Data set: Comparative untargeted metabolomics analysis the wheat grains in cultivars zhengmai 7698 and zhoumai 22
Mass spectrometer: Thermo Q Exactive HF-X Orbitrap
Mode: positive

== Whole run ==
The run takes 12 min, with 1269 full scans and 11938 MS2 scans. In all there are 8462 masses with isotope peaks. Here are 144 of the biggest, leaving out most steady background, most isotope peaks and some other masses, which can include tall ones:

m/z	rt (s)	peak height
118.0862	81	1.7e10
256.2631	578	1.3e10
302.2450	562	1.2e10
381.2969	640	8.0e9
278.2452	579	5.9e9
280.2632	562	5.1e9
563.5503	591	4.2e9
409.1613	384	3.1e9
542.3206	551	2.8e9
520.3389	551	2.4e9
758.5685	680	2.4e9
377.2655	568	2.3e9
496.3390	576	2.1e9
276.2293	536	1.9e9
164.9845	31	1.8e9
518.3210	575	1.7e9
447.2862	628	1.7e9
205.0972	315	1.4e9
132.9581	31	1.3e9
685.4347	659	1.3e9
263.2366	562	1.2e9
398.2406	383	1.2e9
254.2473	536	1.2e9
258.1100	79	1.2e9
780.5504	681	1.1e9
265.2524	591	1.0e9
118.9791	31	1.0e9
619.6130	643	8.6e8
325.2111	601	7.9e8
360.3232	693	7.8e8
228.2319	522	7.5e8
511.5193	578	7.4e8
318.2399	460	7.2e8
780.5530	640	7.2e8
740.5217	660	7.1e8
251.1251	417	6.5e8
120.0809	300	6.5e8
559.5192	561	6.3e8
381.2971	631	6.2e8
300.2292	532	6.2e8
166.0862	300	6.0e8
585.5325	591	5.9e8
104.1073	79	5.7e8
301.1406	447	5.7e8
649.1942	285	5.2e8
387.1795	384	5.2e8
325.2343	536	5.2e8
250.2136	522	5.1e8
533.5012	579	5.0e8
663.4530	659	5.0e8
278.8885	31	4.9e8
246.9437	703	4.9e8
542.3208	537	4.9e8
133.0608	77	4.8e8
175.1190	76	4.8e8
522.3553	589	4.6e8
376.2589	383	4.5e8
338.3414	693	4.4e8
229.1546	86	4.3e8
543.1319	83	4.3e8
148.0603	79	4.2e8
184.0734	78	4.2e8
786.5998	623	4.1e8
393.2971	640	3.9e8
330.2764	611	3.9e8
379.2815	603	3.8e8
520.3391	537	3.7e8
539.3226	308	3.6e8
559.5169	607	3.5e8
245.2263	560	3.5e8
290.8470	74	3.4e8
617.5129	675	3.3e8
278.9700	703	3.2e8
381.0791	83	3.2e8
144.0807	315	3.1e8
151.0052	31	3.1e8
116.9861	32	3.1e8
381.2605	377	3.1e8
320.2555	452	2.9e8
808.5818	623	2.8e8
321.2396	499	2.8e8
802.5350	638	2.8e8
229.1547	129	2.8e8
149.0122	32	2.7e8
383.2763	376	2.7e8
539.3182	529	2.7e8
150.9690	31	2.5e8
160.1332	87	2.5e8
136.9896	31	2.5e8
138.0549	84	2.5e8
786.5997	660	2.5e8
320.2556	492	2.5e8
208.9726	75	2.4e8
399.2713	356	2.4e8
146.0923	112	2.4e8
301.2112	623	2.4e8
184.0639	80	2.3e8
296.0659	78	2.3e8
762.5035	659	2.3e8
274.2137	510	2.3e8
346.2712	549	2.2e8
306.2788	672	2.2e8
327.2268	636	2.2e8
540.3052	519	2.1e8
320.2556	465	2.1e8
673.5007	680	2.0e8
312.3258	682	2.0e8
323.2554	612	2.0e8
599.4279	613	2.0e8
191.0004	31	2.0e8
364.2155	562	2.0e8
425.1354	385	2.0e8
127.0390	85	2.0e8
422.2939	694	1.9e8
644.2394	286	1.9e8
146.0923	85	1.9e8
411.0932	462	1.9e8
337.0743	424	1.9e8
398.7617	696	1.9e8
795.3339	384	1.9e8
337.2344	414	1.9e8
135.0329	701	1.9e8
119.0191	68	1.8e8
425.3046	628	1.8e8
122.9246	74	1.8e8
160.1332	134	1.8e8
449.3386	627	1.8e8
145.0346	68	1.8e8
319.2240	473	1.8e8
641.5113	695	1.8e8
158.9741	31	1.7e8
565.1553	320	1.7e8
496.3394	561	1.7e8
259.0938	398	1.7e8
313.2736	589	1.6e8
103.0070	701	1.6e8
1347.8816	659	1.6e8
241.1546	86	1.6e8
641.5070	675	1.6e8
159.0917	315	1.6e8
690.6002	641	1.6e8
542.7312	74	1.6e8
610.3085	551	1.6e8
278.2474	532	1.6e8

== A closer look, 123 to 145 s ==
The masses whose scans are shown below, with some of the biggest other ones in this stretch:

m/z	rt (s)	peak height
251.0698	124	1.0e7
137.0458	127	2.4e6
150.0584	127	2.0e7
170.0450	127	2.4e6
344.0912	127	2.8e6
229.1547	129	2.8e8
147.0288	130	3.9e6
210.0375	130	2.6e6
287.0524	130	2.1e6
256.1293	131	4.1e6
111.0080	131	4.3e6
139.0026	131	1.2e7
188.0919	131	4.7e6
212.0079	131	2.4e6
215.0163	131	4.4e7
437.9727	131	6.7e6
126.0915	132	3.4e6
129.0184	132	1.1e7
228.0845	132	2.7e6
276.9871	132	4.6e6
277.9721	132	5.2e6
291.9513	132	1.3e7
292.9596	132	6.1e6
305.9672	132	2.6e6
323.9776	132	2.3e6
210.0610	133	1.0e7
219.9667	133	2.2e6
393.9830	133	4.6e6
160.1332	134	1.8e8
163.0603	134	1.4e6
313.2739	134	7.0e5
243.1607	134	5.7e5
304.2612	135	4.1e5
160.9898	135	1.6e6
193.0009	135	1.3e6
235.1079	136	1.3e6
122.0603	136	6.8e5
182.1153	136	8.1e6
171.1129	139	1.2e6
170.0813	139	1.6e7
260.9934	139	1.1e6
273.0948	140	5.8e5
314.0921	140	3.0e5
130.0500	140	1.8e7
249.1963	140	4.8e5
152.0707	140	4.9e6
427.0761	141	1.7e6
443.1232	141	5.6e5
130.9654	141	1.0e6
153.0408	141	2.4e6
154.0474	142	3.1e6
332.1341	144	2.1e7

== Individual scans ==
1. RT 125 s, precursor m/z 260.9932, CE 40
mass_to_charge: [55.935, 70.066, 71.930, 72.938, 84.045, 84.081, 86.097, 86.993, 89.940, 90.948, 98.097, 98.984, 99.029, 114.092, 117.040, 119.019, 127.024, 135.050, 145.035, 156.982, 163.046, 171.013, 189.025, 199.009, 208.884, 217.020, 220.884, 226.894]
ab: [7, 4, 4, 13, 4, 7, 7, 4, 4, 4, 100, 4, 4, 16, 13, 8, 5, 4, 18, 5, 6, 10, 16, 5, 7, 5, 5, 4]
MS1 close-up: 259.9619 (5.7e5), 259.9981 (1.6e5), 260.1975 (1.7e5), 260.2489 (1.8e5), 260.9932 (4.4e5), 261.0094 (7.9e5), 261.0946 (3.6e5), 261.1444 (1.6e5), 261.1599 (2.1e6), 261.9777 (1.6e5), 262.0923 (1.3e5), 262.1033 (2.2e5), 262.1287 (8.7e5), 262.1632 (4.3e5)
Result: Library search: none. Formula: undetermined. The spectrum may be mixed.

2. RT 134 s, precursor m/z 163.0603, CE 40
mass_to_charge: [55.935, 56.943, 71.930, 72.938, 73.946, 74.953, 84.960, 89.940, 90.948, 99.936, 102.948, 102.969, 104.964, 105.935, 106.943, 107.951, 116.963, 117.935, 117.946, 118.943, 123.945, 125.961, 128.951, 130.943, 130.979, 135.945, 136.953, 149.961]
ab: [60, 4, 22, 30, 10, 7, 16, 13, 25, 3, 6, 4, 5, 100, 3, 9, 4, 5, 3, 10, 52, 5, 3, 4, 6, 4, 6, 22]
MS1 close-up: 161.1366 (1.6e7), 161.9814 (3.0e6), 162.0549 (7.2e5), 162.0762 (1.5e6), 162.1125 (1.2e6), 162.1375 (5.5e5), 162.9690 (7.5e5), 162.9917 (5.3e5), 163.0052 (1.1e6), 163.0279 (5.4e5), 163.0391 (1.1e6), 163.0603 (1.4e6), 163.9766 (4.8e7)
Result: Reads as inorganic or metal-containing ion. (p = 0.80) The spectrum may be mixed.

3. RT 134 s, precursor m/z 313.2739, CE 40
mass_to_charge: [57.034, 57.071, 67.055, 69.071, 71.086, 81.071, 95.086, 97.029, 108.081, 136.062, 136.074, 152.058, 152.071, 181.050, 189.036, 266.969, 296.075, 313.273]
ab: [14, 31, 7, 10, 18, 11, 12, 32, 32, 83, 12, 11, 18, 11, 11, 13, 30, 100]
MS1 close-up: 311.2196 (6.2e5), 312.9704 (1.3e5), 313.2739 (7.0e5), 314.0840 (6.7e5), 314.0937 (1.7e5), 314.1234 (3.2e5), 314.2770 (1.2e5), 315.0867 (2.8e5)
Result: Tentative composition C19H37O3+. A better scan would help confirm this.

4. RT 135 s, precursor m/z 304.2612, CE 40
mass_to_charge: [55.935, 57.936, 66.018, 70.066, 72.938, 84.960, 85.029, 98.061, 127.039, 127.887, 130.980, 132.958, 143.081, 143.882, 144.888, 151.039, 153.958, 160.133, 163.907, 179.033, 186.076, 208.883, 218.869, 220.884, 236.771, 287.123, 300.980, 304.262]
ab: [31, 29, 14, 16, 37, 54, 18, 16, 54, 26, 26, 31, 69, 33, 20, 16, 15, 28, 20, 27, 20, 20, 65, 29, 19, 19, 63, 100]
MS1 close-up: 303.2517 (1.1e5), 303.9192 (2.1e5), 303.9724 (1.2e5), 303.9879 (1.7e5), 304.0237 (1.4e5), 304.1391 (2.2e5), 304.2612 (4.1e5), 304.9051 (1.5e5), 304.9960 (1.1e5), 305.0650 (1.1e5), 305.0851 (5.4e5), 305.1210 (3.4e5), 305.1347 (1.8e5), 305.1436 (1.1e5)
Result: Ion formula C18H35NNaO+; adduct and structure open. Another ion of the same compound would help confirm this. Some main peaks are unassigned, so the spectrum may be mixed. The spectrum may be mixed.

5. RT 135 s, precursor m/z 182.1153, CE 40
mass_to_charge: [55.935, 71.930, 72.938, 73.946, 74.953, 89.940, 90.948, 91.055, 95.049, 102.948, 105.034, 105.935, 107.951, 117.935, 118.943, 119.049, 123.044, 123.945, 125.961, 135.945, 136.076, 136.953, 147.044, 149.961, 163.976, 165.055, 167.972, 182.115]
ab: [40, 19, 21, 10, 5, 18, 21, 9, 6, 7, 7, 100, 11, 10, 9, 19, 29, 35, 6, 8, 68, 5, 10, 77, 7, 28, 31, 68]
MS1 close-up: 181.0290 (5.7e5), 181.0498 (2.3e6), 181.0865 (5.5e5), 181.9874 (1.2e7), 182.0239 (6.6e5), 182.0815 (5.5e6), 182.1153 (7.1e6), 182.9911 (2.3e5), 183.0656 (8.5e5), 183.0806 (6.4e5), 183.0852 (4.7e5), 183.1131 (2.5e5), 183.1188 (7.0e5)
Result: Ion formula C8H17NNaO2+; adduct and structure open. Another ion of the same compound would help confirm this. Some main peaks are unassigned, so the spectrum may be mixed. The spectrum may be mixed.

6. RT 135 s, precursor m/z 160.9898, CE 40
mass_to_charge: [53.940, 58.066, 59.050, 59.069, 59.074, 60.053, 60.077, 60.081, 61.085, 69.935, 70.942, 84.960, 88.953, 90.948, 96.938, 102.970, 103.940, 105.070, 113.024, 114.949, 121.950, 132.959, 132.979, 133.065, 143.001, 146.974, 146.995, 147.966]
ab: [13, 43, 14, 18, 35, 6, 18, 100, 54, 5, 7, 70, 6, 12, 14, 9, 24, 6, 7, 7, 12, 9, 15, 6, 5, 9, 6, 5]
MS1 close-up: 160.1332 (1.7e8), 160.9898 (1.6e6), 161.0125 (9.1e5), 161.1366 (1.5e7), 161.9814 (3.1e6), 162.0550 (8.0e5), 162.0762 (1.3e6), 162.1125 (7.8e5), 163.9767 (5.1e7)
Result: Reads as inorganic or metal-containing ion. A better scan would help confirm this. (p = 0.78) The spectrum may be mixed.

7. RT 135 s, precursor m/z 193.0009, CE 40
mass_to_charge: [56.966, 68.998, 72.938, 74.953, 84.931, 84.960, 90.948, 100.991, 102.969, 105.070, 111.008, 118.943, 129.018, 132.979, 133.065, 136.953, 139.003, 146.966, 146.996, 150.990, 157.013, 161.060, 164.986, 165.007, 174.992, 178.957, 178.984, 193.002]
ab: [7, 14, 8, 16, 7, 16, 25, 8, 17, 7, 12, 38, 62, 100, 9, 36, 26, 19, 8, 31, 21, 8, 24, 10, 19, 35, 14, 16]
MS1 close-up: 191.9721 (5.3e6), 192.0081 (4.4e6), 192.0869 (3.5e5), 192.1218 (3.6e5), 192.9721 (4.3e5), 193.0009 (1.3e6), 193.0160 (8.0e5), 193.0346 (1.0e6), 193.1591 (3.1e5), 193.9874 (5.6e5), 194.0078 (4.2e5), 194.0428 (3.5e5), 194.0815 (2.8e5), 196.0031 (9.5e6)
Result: Reads as inorganic or metal-containing ion. (p = 0.80) The spectrum may be mixed.

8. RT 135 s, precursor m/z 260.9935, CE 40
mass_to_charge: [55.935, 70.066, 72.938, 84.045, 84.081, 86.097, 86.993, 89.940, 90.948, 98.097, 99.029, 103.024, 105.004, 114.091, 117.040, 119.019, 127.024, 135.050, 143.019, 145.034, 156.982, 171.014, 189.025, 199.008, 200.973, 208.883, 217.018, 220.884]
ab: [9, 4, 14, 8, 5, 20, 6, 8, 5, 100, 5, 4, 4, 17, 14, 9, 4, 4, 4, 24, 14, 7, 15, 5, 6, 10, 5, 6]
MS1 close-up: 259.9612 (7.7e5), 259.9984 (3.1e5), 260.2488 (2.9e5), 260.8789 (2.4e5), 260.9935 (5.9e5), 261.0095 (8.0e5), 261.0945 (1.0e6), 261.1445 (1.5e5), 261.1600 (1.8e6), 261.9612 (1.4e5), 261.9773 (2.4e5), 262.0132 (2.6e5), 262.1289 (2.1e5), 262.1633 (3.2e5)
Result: Reads as inorganic or metal-containing ion. A better scan would help confirm this. (p = 0.78) The spectrum may be mixed.

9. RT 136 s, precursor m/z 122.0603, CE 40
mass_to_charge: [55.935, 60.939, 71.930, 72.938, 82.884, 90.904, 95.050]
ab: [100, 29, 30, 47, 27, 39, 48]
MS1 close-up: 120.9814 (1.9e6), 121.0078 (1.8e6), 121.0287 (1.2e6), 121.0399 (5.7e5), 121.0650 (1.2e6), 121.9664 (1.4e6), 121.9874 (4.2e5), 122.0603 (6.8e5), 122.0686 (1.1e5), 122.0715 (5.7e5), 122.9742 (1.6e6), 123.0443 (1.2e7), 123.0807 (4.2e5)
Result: Ion formula C7H8NO+; adduct and structure open. A better scan would help confirm this. Some main peaks are unassigned, so the spectrum may be mixed. The spectrum may be mixed.

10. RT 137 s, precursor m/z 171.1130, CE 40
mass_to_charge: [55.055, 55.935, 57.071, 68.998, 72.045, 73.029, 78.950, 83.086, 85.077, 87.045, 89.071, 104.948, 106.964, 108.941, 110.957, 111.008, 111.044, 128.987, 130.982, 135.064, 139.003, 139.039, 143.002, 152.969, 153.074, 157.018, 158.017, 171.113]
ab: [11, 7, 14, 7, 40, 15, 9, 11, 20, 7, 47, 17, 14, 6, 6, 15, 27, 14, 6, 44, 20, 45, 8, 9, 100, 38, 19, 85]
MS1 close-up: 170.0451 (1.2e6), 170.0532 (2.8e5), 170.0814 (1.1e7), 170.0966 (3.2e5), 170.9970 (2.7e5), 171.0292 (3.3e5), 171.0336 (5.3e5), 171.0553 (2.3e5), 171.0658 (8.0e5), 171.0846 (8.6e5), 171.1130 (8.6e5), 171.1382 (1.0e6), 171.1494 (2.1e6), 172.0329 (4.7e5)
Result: Tentative composition C8H15N2O2+. A better scan would help confirm this. The spectrum may be mixed.

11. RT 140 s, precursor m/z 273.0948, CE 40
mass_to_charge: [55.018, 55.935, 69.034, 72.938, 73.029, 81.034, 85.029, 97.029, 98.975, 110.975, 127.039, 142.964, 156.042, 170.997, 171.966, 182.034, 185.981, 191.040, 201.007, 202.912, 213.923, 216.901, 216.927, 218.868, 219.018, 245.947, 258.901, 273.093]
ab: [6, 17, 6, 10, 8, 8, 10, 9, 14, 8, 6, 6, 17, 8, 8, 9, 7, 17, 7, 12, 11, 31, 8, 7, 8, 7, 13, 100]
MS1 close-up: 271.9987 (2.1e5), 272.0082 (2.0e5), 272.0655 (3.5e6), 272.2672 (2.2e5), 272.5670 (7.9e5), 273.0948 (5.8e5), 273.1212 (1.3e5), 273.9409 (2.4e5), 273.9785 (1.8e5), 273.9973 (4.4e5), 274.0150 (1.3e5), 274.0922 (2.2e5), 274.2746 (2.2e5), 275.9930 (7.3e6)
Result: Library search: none. Formula: undetermined. By mass alone: 85.029 C4H5O2+, 81.034 C5H5O+, 73.029 C3H5O2+, 69.034 C4H5O+, 55.018 C3H3O+. The spectrum may be mixed.

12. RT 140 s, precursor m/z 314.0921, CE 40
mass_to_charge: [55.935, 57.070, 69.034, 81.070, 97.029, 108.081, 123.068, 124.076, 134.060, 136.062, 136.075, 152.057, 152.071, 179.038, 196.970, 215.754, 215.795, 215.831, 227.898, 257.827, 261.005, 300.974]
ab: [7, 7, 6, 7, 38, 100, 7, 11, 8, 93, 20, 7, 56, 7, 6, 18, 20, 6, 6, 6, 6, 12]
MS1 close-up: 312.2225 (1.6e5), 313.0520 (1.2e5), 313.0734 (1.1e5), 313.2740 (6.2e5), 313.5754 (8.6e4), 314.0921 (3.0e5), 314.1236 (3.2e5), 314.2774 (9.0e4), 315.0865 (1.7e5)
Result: Tentative composition C11H16N5O4S+. (p = 0.54) The spectrum may be mixed.
Fragment ions: m/z 57.070 C4H9+ | m/z 69.034 C4H5O+ | m/z 81.070 C6H9+ | m/z 97.029 C5H5O2+ | m/z 108.081 C7H10N+ | m/z 124.076 C7H10NO+ (C4H6N4O3S lost) | m/z 134.060 C8H8NO+ (C3H8N4O3S lost) | m/z 136.075 C8H10NO+ (C3H6N4O3S lost) | m/z 152.057 C5H6N5O+ (C6H10O3S lost) | m/z 152.071 C8H10NO2+ (C3H6N4O2S lost)
Possible structures for C11H15N5O4S [M+H]+ (probability): 5'-Deoxy-5'-(methylsulfinyl)adenosine, C[S+]([O-])CC1OC(n2cnc3c(N)ncnc32)C(O)C1O: 24% | not listed: 76%

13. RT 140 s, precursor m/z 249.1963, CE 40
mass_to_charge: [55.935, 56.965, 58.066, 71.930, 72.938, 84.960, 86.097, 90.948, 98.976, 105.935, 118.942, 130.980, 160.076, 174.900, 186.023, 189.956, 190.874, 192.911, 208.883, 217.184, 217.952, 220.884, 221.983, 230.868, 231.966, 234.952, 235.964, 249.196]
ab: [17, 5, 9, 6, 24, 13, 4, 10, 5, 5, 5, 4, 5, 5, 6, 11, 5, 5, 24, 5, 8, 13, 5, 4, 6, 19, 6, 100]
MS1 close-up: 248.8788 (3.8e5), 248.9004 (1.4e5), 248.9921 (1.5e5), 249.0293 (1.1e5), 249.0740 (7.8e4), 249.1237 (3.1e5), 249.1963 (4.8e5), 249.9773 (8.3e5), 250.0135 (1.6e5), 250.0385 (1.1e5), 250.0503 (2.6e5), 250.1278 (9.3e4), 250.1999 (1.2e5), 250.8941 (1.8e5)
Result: Reads as inorganic or metal-containing ion. (p = 0.80) The spectrum may be mixed.

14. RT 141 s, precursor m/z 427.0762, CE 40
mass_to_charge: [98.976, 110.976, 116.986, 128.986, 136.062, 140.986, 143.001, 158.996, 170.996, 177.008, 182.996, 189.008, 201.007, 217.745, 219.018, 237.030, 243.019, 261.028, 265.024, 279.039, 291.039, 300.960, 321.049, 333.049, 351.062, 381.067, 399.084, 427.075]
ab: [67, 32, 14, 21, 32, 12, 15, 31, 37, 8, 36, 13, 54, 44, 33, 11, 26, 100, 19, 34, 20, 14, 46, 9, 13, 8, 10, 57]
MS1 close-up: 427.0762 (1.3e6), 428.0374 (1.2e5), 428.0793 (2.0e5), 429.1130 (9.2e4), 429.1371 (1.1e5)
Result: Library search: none. Formula: undetermined. Losses from the precursor: C6H10O5 to 265.024.

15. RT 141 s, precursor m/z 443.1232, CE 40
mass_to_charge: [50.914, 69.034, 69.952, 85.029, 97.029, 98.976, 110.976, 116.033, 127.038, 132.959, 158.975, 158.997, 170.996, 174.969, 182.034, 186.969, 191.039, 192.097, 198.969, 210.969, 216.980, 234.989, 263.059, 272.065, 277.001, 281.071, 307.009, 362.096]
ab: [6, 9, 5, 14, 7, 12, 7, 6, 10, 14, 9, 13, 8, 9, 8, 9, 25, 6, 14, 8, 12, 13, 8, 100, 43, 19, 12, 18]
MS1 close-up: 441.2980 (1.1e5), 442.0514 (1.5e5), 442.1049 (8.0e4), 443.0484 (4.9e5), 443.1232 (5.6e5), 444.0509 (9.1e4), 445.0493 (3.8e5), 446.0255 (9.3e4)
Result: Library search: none. Tentative formulas, best first: C17H23N4O8S+ 0.31. Losses from the precursor: C6H10O5 to 281.071. By mass alone: 97.029 C5H5O2+, 85.029 C4H5O2+, 69.034 C4H5O+.

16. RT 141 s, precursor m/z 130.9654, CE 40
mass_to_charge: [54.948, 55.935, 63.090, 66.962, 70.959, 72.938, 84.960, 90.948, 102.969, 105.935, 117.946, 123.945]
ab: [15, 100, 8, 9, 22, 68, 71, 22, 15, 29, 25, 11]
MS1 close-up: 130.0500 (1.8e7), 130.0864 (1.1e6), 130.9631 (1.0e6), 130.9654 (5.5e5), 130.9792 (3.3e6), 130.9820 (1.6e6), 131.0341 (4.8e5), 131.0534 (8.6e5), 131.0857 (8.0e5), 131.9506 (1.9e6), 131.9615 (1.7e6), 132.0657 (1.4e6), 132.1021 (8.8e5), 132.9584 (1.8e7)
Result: Reads as inorganic or metal-containing ion. (p = 0.80) The spectrum may be mixed.

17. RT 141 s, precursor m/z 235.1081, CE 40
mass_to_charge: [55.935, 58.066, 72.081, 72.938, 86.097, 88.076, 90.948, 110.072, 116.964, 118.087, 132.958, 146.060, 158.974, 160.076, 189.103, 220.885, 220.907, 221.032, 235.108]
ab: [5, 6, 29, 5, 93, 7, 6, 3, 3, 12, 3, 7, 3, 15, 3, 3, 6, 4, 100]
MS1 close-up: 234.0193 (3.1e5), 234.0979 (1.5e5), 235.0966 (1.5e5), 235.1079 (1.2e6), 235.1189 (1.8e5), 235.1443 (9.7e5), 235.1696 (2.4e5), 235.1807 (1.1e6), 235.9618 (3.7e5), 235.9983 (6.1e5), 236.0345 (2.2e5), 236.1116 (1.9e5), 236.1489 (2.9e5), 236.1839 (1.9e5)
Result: Tentative composition C12H15N2O3+. The spectrum may be mixed.

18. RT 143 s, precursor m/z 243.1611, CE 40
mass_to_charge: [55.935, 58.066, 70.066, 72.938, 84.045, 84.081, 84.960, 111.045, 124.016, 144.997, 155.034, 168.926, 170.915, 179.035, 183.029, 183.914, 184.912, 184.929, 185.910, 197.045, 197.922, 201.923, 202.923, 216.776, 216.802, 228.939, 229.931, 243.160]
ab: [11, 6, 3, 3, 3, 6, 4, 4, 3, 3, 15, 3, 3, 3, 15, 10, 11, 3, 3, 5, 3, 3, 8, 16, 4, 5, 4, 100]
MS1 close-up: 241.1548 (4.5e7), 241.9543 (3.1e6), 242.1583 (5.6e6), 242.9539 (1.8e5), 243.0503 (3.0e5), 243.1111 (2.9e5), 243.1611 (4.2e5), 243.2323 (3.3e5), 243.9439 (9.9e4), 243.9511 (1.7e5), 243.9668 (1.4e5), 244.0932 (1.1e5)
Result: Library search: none. Formula: undetermined. By mass alone: 111.045 C6H7O2+, 84.081 C5H10N+, 70.066 C4H8N+, 58.066 C3H8N+. Possible markers: 84.081 (lysine or pipecolate immonium), 70.066 (proline immonium). The spectrum may be mixed.

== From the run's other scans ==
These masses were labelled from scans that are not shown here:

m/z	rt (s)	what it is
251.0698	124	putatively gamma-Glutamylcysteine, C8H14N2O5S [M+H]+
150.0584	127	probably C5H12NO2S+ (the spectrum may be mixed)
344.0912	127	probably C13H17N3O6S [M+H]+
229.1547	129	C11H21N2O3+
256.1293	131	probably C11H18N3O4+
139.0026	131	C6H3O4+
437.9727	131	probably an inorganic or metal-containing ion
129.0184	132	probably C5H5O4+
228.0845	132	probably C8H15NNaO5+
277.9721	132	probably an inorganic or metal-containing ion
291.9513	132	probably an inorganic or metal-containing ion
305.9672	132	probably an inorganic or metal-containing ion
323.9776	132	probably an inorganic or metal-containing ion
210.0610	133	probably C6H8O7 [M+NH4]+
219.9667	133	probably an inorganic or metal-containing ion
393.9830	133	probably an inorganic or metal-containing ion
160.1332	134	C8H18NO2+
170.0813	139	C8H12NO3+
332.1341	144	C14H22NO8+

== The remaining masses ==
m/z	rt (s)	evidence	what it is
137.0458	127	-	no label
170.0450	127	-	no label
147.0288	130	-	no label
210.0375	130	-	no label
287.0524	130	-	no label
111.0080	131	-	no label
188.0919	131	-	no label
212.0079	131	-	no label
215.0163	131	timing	probably [M+Na]+ of the molecule that gives 210.0610 (C6H8O7)
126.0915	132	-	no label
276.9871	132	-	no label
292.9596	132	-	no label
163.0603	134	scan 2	probably an inorganic or metal-containing ion
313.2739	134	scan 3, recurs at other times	tentatively C19H37O3+ (perhaps background, or a peak's tail)
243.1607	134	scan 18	no label
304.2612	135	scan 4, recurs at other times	probably C18H35NNaO+ (the spectrum may be mixed) (perhaps background, or a peak's tail)
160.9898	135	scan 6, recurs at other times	probably an inorganic or metal-containing ion (perhaps background, or a peak's tail)
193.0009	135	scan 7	probably an inorganic or metal-containing ion
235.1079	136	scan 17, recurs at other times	tentatively C12H15N2O3+ (the spectrum may be mixed) (perhaps background, or a peak's tail)
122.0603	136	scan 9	probably C7H8NO+ (the spectrum may be mixed)
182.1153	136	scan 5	probably C8H17NNaO2+ (the spectrum may be mixed)
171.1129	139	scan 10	tentatively C8H15N2O2+ (the spectrum may be mixed)
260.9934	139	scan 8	probably an inorganic or metal-containing ion
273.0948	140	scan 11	no label
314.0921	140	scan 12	tentatively C11H16N5O4S+ (the spectrum may be mixed)
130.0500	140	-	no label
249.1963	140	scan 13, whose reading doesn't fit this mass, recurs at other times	no label (perhaps background, or a peak's tail)
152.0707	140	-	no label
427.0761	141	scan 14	no label
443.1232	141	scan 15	no label
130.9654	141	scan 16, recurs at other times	probably an inorganic or metal-containing ion (perhaps background, or a peak's tail)
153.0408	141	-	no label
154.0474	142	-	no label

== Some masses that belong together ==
- At 133 s, 2 masses probably come from one molecule, C6H8O7: 210.0610 [M+NH4]+ and 215.0163 [M+Na]+.